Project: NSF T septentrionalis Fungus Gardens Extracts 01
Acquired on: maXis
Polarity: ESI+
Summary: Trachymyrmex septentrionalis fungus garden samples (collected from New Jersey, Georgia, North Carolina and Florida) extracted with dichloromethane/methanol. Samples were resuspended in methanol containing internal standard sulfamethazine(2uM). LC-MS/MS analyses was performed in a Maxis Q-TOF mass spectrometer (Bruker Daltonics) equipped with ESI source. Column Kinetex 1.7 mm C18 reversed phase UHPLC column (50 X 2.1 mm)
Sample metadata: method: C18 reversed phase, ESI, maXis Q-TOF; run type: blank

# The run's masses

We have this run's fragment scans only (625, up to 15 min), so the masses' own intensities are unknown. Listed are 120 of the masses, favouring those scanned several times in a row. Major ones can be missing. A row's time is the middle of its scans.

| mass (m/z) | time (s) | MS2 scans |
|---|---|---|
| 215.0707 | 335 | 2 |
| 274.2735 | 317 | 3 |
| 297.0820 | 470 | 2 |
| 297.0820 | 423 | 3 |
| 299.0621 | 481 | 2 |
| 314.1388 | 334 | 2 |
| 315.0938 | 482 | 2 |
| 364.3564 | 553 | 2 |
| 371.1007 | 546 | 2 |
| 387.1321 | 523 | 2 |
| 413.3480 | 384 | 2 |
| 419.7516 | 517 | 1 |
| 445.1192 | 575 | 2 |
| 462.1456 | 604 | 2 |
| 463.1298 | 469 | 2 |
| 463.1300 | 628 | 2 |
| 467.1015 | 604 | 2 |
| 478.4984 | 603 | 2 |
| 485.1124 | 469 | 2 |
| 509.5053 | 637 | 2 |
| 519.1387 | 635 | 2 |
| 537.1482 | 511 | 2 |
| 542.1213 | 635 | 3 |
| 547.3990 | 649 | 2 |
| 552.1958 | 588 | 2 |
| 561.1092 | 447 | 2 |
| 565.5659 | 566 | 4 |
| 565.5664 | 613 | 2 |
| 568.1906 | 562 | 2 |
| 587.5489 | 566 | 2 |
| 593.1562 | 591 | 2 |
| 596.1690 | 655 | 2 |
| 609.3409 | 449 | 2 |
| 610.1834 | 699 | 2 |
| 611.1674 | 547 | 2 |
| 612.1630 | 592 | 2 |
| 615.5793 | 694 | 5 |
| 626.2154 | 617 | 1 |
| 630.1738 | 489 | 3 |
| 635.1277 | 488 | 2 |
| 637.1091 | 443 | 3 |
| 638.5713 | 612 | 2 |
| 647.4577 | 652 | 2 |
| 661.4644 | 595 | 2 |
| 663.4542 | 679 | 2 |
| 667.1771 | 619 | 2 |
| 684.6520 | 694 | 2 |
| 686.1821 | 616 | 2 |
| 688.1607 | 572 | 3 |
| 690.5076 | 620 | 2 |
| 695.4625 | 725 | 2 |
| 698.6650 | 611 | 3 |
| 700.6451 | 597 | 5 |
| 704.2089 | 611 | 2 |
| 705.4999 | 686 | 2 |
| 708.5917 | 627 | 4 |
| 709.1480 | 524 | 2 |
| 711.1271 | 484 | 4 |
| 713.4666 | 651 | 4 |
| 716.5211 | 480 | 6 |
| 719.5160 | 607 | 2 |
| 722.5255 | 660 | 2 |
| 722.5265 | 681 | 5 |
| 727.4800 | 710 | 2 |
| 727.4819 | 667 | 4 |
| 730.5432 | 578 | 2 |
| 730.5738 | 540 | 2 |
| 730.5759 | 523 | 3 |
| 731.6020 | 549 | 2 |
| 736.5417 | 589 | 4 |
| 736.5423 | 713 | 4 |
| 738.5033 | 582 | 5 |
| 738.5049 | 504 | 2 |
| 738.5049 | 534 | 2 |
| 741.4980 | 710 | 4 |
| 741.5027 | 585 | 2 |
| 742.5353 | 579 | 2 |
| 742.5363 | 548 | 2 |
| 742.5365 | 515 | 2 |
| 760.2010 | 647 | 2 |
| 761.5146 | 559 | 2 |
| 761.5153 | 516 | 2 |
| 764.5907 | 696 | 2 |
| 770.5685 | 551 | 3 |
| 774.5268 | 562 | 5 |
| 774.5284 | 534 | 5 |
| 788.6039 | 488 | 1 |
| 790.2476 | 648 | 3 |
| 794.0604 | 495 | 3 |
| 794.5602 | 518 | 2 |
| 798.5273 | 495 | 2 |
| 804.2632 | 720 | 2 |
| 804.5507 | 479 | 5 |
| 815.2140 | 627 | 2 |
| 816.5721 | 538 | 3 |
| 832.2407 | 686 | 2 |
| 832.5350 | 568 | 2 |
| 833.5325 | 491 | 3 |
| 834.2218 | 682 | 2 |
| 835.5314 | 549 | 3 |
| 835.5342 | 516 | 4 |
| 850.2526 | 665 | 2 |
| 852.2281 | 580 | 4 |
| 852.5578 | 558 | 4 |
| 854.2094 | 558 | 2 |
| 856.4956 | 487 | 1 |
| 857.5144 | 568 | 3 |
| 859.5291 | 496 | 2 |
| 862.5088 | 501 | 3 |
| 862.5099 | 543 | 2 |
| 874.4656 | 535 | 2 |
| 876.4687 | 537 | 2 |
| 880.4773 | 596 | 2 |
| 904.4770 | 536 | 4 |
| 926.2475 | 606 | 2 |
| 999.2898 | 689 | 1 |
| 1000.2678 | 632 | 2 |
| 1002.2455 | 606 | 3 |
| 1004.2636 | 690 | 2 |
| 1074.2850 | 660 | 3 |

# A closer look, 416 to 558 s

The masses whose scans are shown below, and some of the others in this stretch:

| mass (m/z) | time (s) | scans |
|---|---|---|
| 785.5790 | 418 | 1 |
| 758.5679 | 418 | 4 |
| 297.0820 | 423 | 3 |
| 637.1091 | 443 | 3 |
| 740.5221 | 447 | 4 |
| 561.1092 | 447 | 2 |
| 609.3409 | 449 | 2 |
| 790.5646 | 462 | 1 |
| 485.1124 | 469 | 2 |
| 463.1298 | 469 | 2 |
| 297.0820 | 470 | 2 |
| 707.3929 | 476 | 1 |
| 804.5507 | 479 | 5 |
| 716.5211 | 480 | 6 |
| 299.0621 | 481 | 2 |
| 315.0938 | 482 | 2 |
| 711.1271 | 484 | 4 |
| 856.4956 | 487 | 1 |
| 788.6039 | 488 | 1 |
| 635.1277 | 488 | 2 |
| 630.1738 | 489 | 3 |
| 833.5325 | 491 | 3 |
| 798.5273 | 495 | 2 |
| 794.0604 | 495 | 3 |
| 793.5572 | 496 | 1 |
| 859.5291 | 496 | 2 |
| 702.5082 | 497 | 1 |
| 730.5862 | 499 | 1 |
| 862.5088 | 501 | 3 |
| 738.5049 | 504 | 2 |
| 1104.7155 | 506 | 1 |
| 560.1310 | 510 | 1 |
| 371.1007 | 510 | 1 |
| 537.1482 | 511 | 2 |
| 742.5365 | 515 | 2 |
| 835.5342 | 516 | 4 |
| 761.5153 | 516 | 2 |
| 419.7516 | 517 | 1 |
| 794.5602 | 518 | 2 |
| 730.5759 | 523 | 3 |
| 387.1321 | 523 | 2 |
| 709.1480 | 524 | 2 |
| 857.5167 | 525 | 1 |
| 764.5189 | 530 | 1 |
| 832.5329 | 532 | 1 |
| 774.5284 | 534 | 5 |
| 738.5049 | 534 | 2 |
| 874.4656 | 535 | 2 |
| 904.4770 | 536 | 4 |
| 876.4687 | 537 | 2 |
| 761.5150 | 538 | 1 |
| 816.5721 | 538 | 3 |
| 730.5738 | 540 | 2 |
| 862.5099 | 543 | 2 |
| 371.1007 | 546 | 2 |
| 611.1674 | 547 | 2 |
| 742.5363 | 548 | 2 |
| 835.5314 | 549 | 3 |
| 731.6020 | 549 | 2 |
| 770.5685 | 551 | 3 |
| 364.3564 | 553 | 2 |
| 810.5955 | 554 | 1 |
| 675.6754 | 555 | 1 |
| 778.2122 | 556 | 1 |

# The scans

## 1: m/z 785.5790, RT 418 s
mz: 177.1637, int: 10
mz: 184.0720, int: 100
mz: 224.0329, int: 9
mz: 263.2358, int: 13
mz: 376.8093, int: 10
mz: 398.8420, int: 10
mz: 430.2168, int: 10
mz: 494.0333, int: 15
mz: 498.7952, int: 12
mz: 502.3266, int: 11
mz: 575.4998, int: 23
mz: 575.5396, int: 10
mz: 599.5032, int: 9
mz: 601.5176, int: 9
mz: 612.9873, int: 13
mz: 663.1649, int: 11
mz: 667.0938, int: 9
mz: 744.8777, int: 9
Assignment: Tentative composition C43H82N2O8P+.
Assigned peaks: 601.5176 = C39H69O4+ | 599.5032 = C39H67O4+ | 502.3266 = C26H49NO6P+ | 263.2358 = C18H31O+ | 177.1637 = C13H21+

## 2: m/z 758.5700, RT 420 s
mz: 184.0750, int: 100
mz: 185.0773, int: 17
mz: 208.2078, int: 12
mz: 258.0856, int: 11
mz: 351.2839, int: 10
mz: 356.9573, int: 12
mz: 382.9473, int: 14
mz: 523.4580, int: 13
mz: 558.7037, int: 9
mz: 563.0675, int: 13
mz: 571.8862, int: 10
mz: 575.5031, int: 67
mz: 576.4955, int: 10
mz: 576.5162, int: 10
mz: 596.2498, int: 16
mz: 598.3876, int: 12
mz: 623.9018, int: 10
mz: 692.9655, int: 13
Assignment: Likely formula C42H80NO8P ([M+H]+, ion C42H81NO8P+). Class: Glycerophospholipids.
Assigned peaks: 575.5031 = C37H67O4+ | 184.0750 = C12H10NO+

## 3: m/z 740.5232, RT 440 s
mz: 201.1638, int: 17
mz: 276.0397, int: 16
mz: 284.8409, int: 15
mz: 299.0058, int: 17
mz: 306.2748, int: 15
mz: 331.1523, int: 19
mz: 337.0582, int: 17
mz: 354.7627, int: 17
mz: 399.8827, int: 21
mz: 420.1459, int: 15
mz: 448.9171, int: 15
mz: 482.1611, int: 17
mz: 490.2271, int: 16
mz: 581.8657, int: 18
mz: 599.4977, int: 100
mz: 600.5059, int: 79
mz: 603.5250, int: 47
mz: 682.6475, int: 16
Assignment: Tentative composition C41H75NO8P+.

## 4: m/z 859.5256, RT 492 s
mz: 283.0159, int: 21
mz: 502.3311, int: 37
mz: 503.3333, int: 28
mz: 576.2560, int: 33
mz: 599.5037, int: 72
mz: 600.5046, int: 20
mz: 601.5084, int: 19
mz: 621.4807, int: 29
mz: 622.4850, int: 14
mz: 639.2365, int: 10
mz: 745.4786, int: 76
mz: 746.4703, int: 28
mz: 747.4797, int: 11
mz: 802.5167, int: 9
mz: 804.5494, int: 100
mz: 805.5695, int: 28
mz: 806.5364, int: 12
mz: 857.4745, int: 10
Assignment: A weak lead: PI 34:1, C43H81O13P, [M+Na]+. A better scan would help confirm this.
Assigned peaks: 599.5037 = C39H67O4+

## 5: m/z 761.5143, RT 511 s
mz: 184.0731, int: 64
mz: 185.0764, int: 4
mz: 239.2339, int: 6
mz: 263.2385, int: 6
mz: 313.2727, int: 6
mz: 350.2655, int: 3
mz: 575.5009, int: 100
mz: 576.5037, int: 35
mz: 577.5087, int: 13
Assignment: Likely the lipid PS 34:2 (C40H74NO10P, [M+H]+). What was isolated is the M+1 isotope of that ion.

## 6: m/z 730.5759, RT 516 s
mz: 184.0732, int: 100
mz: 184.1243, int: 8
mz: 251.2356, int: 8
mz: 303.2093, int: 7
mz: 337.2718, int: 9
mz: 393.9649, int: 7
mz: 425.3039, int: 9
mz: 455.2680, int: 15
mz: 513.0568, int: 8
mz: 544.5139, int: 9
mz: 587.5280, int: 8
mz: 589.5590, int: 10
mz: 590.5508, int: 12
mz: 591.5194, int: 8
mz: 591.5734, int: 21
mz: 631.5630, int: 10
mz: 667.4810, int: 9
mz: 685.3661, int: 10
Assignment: Tentative composition C41H81NO7P+. Class: Glycerophospholipids. A better scan would help confirm this.
Assigned peaks: 631.5630 = C41H75O4+ | 591.5734 = C39H75O3+ | 590.5508 = C38H72NO3+ | 425.3039 = C21H46O6P+ | 337.2718 = C21H37O3+ | 251.2356 = C17H31O+ | 184.0732 = C5H15NO4P+

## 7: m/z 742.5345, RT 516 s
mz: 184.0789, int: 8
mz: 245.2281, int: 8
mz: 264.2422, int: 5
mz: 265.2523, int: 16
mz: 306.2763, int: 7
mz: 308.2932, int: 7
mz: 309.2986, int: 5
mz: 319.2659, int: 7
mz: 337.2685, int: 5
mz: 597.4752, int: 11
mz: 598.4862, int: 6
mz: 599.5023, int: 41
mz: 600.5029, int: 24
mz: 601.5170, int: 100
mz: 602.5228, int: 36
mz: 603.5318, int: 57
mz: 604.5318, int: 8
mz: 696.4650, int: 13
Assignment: The ion is C41H77NO8P+.
Assigned peaks: 604.5318 = C38H70NO4+ | 603.5318 = C39H71O4+ | 601.5170 = C39H69O4+ | 599.5023 = C39H67O4+ | 308.2932 = C20H38NO+ | 265.2523 = C18H33O+

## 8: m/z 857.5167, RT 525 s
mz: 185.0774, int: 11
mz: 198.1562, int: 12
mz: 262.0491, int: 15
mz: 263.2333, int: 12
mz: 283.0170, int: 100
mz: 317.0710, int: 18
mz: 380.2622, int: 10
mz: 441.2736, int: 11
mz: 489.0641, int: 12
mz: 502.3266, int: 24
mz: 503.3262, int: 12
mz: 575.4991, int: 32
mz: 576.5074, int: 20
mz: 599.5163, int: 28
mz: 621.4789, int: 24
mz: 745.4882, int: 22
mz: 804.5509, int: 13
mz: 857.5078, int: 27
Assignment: Tentative composition C43H79NaO13P+. A better scan would help confirm this.
Assigned peaks: 857.5078 = precursor | 575.4991 = C35H68NaO4+ | 503.3262 = C28H49NaO4P+ | 441.2736 = C22H43NaO5P+ | 263.2333 = C16H32NaO+ | 185.0774 = C7H14NaO4+

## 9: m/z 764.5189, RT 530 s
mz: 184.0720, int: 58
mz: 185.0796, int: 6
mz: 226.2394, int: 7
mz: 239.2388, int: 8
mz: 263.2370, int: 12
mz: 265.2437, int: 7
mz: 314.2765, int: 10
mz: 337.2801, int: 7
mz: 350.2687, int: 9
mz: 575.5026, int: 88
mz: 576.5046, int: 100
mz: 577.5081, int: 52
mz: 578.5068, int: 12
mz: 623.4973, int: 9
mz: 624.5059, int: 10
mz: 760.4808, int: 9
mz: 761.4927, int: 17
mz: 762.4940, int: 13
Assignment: The ion is C41H76NNaO8P+. This ion alone may not settle the call.
Assigned peaks: 624.5059 = C35H72NNaO4P+ | 350.2687 = C21H36NO3+ | 263.2370 = C18H31O+

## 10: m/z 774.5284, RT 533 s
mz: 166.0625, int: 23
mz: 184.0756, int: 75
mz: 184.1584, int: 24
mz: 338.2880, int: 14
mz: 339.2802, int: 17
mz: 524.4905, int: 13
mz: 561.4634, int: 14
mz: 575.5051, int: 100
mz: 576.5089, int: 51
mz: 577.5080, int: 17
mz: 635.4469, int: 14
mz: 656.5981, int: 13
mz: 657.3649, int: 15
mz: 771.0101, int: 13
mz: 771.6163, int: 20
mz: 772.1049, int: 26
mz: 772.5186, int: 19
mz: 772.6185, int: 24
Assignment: Likely the lipid PS 35:2 (C41H76NO10P, [M+H]+).
Assigned peaks: 576.5089 = C33H71NO4P+ | 184.0756 = C12H10NO+ | 166.0625 = C5H13NO3P+

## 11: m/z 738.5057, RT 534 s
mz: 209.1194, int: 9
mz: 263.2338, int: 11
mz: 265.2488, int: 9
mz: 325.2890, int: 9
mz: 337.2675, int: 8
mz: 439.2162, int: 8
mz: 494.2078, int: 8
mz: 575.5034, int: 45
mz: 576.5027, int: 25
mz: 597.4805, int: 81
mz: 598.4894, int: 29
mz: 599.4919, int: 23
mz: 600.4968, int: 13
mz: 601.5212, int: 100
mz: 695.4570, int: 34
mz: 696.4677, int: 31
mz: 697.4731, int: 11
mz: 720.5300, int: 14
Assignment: A weak lead: PE 36:5, C41H72NO8P, [M+H]+.
Assigned peaks: 601.5212 = C39H69O4+ | 600.4968 = C38H66NO4+ | 575.5034 = C37H67O4+ | 325.2890 = C24H37+

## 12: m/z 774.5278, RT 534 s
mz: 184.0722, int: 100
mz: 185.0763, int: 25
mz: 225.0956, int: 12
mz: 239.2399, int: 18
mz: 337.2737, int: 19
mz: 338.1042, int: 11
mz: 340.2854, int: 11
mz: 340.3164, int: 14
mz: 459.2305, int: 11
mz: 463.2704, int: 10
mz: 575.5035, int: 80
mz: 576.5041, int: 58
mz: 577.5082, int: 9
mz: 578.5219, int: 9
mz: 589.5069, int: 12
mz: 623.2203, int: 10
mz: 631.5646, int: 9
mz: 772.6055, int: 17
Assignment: Likely the lipid PS 35:2 (C41H76NO10P, [M+H]+).
Assigned peaks: 589.5069 = C37H67NO4+• | 575.5035 = C37H67O4+ | 340.2854 = C20H38NO3+ | 337.2737 = C21H37O3+ | 225.0956 = C8H17O7+ | 184.0722 = C5H15NO4P+

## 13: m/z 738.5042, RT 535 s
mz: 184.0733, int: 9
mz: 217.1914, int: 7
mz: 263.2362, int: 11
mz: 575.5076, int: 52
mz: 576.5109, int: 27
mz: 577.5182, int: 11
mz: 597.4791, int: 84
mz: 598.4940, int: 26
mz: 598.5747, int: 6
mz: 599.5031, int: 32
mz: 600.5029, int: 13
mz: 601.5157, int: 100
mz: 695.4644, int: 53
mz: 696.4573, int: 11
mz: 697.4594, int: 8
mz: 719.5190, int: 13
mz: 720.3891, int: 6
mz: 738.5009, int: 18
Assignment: Tentative composition C41H73NO8P+.
Assigned peaks: 738.5009 = precursor | 696.4573 = C38H67NO8P+ loss of C3H6 | 695.4644 = C39H68O8P+ loss of C2H5N | 601.5157 = C39H69O4+ | 599.5031 = C39H67O4+ | 598.4940 = C35H69NO4P+ | 577.5182 = C37H69O4+ | 575.5076 = C40H65NO+• | 263.2362 = C18H31O+ | 184.0733 = C5H15NO4P+

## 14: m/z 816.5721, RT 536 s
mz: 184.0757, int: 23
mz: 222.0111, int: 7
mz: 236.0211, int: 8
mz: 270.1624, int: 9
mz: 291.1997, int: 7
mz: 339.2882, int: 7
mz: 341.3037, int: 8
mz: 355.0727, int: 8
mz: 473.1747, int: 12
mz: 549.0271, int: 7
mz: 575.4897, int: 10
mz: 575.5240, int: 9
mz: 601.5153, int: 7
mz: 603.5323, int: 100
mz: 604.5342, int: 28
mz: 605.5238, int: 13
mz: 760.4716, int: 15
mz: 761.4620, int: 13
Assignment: Likely the lipid PS 38:2 (C44H82NO10P, [M+H]+).
Assigned peaks: 605.5238 = C35H74O5P+ | 603.5323 = C39H71O4+ | 575.5240 = C34H71O6+ | 341.3037 = C21H41O3+ | 339.2882 = C21H39O3+ | 184.0757 = C12H10NO+

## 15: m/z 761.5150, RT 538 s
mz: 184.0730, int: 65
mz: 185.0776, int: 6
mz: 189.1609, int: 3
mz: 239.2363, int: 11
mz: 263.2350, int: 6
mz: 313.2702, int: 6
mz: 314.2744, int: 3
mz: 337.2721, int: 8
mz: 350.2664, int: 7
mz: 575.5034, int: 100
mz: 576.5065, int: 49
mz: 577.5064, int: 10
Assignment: Likely the lipid PS 34:2 (C40H74NO10P, [M+H]+). What was isolated is the M+1 isotope of that ion.

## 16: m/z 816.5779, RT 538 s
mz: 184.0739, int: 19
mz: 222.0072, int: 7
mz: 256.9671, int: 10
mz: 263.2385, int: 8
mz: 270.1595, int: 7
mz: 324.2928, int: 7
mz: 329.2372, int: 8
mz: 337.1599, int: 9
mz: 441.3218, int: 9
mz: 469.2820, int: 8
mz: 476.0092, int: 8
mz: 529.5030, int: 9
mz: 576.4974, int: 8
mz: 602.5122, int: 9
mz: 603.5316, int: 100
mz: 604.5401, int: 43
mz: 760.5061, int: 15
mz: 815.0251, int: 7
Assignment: A weak lead: PS 38:2, C44H82NO10P, [M+H]+. A better scan would help confirm this.
Assigned peaks: 604.5401 = C35H75NO4P+ | 603.5316 = C39H71O4+ | 602.5122 = C38H68NO4+ | 576.4974 = C36H66NO4+ | 441.3218 = C25H45O6+ | 337.1599 = C25H21O+ | 184.0739 = C5H15NO4P+

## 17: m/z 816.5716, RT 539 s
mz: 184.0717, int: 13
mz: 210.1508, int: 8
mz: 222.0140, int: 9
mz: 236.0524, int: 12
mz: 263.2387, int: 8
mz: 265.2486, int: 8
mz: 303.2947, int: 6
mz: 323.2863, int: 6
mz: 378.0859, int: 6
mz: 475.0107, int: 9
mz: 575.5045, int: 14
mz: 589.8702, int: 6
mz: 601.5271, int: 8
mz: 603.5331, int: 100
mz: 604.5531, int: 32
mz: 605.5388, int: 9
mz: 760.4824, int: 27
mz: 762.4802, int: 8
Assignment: A weak lead: PS 38:2, C44H82NO10P, [M+H]+. A better scan would help confirm this.
Assigned peaks: 604.5531 = C35H74NO6+ | 603.5331 = C39H71O4+ | 575.5045 = C37H67O4+ | 236.0524 = C4H15NO8P+

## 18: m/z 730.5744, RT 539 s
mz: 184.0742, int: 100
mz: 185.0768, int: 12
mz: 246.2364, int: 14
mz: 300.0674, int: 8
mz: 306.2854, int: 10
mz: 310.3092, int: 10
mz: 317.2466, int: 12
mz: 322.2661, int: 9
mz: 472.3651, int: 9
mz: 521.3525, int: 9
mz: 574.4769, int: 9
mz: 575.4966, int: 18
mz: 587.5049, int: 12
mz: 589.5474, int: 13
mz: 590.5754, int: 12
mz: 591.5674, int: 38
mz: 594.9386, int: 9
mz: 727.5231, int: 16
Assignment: Tentative composition C41H81NO7P+.

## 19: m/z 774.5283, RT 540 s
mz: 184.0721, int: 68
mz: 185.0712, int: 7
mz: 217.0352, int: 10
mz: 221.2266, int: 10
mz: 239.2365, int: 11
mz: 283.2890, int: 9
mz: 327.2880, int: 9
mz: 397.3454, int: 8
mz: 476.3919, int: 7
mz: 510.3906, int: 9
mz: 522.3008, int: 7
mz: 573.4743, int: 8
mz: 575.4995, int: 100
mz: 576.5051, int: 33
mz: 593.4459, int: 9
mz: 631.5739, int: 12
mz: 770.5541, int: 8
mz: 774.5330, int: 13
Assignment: The ion is C41H77NO10P+.

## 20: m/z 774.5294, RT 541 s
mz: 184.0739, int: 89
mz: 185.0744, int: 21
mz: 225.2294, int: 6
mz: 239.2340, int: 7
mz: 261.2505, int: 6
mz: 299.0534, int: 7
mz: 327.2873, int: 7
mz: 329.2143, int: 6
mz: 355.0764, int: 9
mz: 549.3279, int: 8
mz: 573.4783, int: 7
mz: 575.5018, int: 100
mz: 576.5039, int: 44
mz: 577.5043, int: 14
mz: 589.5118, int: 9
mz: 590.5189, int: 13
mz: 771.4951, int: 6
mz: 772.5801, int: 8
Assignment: Likely the lipid PS 35:2 (C41H76NO10P, [M+H]+).
Assigned peaks: 575.5018 = C37H67O4+ | 184.0739 = C5H15NO4P+

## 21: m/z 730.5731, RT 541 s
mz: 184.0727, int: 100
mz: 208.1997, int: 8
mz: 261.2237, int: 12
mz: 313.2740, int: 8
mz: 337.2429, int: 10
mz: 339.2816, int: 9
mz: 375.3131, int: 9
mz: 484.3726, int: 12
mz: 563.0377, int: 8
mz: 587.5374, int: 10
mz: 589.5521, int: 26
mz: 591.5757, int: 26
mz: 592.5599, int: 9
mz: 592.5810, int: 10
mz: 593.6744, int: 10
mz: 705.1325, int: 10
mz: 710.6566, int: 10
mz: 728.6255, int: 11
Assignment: Tentative composition C41H81NO7P+.
Assigned peaks: 589.5521 = C39H73O3+ | 587.5374 = C39H71O3+ | 313.2740 = C19H37O3+ | 184.0727 = C5H15NO4P+

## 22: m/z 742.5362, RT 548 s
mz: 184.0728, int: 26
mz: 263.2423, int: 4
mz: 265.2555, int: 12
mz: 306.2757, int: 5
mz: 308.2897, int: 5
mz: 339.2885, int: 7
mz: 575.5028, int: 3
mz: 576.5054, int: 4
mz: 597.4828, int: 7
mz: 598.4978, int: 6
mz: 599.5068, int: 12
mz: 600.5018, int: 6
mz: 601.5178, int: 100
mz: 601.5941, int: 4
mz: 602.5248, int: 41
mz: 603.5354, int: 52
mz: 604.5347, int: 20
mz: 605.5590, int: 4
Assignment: The ion is C41H77NO8P+.
Assigned peaks: 603.5354 = C39H71O4+ | 602.5248 = C35H73NO4P+ | 601.5178 = C39H69O4+ | 598.4978 = C35H69NO4P+ | 597.4828 = C32H70O7P+ | 339.2885 = C21H39O3+ | 184.0728 = C5H15NO4P+

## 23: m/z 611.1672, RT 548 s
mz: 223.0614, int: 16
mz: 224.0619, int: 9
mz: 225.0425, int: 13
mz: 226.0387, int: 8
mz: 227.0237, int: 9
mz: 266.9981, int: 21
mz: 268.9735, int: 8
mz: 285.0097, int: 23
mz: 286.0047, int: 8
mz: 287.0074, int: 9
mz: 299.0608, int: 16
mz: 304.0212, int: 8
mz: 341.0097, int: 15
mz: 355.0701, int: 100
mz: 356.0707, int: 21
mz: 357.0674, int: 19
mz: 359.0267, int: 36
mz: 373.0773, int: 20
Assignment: Likely siloxane background ion.

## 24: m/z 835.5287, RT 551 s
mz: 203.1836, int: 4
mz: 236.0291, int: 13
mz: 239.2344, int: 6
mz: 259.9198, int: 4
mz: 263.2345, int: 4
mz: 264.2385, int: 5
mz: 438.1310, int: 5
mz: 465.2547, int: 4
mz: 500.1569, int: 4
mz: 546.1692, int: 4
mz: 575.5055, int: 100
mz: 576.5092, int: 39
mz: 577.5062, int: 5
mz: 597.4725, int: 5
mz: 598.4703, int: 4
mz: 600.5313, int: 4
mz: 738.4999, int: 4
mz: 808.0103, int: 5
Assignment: A weak lead: PI 34:2, C43H79O13P, [M+H]+. A better scan would help confirm this.
Assigned peaks: 597.4725 = C35H65O7+ | 575.5055 = C37H67O4+

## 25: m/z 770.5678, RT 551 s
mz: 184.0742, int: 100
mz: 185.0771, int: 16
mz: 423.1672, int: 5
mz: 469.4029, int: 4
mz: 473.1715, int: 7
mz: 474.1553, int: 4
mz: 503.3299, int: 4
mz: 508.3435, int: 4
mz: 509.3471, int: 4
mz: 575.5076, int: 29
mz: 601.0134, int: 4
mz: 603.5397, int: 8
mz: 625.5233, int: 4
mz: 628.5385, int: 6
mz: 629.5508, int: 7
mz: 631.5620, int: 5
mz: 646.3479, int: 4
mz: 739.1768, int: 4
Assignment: The ion is C43H81NO8P+.

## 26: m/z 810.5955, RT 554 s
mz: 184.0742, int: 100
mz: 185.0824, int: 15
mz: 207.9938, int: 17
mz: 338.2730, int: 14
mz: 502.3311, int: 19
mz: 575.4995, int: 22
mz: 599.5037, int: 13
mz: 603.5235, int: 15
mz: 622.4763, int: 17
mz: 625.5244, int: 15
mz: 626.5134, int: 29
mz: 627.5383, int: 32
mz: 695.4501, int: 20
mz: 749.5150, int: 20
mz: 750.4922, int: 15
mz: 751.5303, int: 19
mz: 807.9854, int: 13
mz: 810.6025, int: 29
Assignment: Tentative composition C46H85NO8P+. A better scan would help confirm this.

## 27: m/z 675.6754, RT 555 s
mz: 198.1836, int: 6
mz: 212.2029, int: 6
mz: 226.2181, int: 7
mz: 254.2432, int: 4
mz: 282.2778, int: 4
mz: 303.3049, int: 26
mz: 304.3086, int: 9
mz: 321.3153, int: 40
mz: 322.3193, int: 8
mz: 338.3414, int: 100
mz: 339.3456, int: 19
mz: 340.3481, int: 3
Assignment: Tentative composition C44H87N2O2+. This ion alone may not settle the call.
Assigned peaks: 338.3414 = C22H44NO+ | 321.3153 = C22H41O+ | 303.3049 = C22H39+ | 282.2778 = C18H36NO+

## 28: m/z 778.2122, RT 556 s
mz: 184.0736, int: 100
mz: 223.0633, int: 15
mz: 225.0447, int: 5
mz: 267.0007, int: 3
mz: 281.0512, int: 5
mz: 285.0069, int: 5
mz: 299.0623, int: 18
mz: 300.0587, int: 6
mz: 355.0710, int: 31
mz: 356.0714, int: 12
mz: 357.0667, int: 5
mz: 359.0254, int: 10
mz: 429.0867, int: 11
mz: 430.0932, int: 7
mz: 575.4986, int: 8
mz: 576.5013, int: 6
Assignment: Likely siloxane background ion.

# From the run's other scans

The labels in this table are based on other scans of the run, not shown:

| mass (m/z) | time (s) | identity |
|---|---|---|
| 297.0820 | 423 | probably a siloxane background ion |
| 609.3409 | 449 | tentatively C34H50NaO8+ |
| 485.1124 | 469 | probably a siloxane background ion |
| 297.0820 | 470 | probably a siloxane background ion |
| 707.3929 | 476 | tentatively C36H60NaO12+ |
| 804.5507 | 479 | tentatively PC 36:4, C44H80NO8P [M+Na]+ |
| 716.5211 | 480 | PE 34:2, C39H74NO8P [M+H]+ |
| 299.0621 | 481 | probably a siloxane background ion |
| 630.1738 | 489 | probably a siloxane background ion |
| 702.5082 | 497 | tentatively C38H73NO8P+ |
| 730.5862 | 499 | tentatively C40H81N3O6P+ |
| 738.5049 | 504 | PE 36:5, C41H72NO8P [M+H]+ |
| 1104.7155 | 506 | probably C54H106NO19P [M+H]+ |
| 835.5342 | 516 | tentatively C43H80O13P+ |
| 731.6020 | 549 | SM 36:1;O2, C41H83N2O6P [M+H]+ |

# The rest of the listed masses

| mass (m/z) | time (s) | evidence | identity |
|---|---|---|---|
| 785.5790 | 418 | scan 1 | tentatively C43H82N2O8P+ |
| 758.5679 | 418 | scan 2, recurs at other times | probably C42H80NO8P [M+H]+ (perhaps background, or a peak's tail) |
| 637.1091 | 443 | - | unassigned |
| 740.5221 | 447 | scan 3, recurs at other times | tentatively C41H75NO8P+ (perhaps background, or a peak's tail) |
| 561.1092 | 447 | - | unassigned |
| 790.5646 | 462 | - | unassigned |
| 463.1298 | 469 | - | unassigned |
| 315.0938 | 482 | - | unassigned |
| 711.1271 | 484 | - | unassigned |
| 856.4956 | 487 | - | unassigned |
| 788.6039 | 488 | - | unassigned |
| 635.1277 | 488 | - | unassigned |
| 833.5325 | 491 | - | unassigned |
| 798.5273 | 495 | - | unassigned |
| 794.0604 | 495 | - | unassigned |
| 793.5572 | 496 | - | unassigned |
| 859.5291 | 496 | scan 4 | tentatively PI 34:1, C43H81O13P [M+Na]+ |
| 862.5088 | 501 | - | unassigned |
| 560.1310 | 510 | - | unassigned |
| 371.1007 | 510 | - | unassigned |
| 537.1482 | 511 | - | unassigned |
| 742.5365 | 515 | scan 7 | C41H77NO8P+ |
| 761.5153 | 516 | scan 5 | perhaps an isotope peak of C40H75NO10P+ |
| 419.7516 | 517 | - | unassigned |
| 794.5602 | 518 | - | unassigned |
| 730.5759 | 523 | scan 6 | tentatively C41H81NO7P+ |
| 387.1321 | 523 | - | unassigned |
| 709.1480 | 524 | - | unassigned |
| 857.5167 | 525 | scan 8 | tentatively C43H79NaO13P+ |
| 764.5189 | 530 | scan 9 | probably C41H76NNaO8P+ |
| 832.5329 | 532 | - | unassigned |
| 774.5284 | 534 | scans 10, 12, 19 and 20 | likely PS 35:2, C41H76NO10P [M+H]+ |
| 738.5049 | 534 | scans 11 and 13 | tentatively PE 36:5, C41H72NO8P [M+H]+ |
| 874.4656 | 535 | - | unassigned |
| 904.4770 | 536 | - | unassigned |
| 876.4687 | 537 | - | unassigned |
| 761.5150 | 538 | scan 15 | perhaps an isotope peak of C40H75NO10P+ |
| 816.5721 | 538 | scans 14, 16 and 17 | likely PS 38:2, C44H82NO10P [M+H]+ |
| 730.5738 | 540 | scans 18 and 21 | tentatively C41H81NO7P+ |
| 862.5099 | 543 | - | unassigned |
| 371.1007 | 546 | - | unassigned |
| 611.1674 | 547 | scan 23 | probably a siloxane background ion |
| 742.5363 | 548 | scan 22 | C41H77NO8P+ |
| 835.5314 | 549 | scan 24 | tentatively PI 34:2, C43H79O13P [M+H]+ |
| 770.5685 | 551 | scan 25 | probably C43H81NO8P+ |
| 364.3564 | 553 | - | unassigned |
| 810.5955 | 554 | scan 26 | tentatively C46H85NO8P+ |
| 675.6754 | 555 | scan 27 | tentatively C44H87N2O2+ |
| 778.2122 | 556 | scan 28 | probably a siloxane background ion |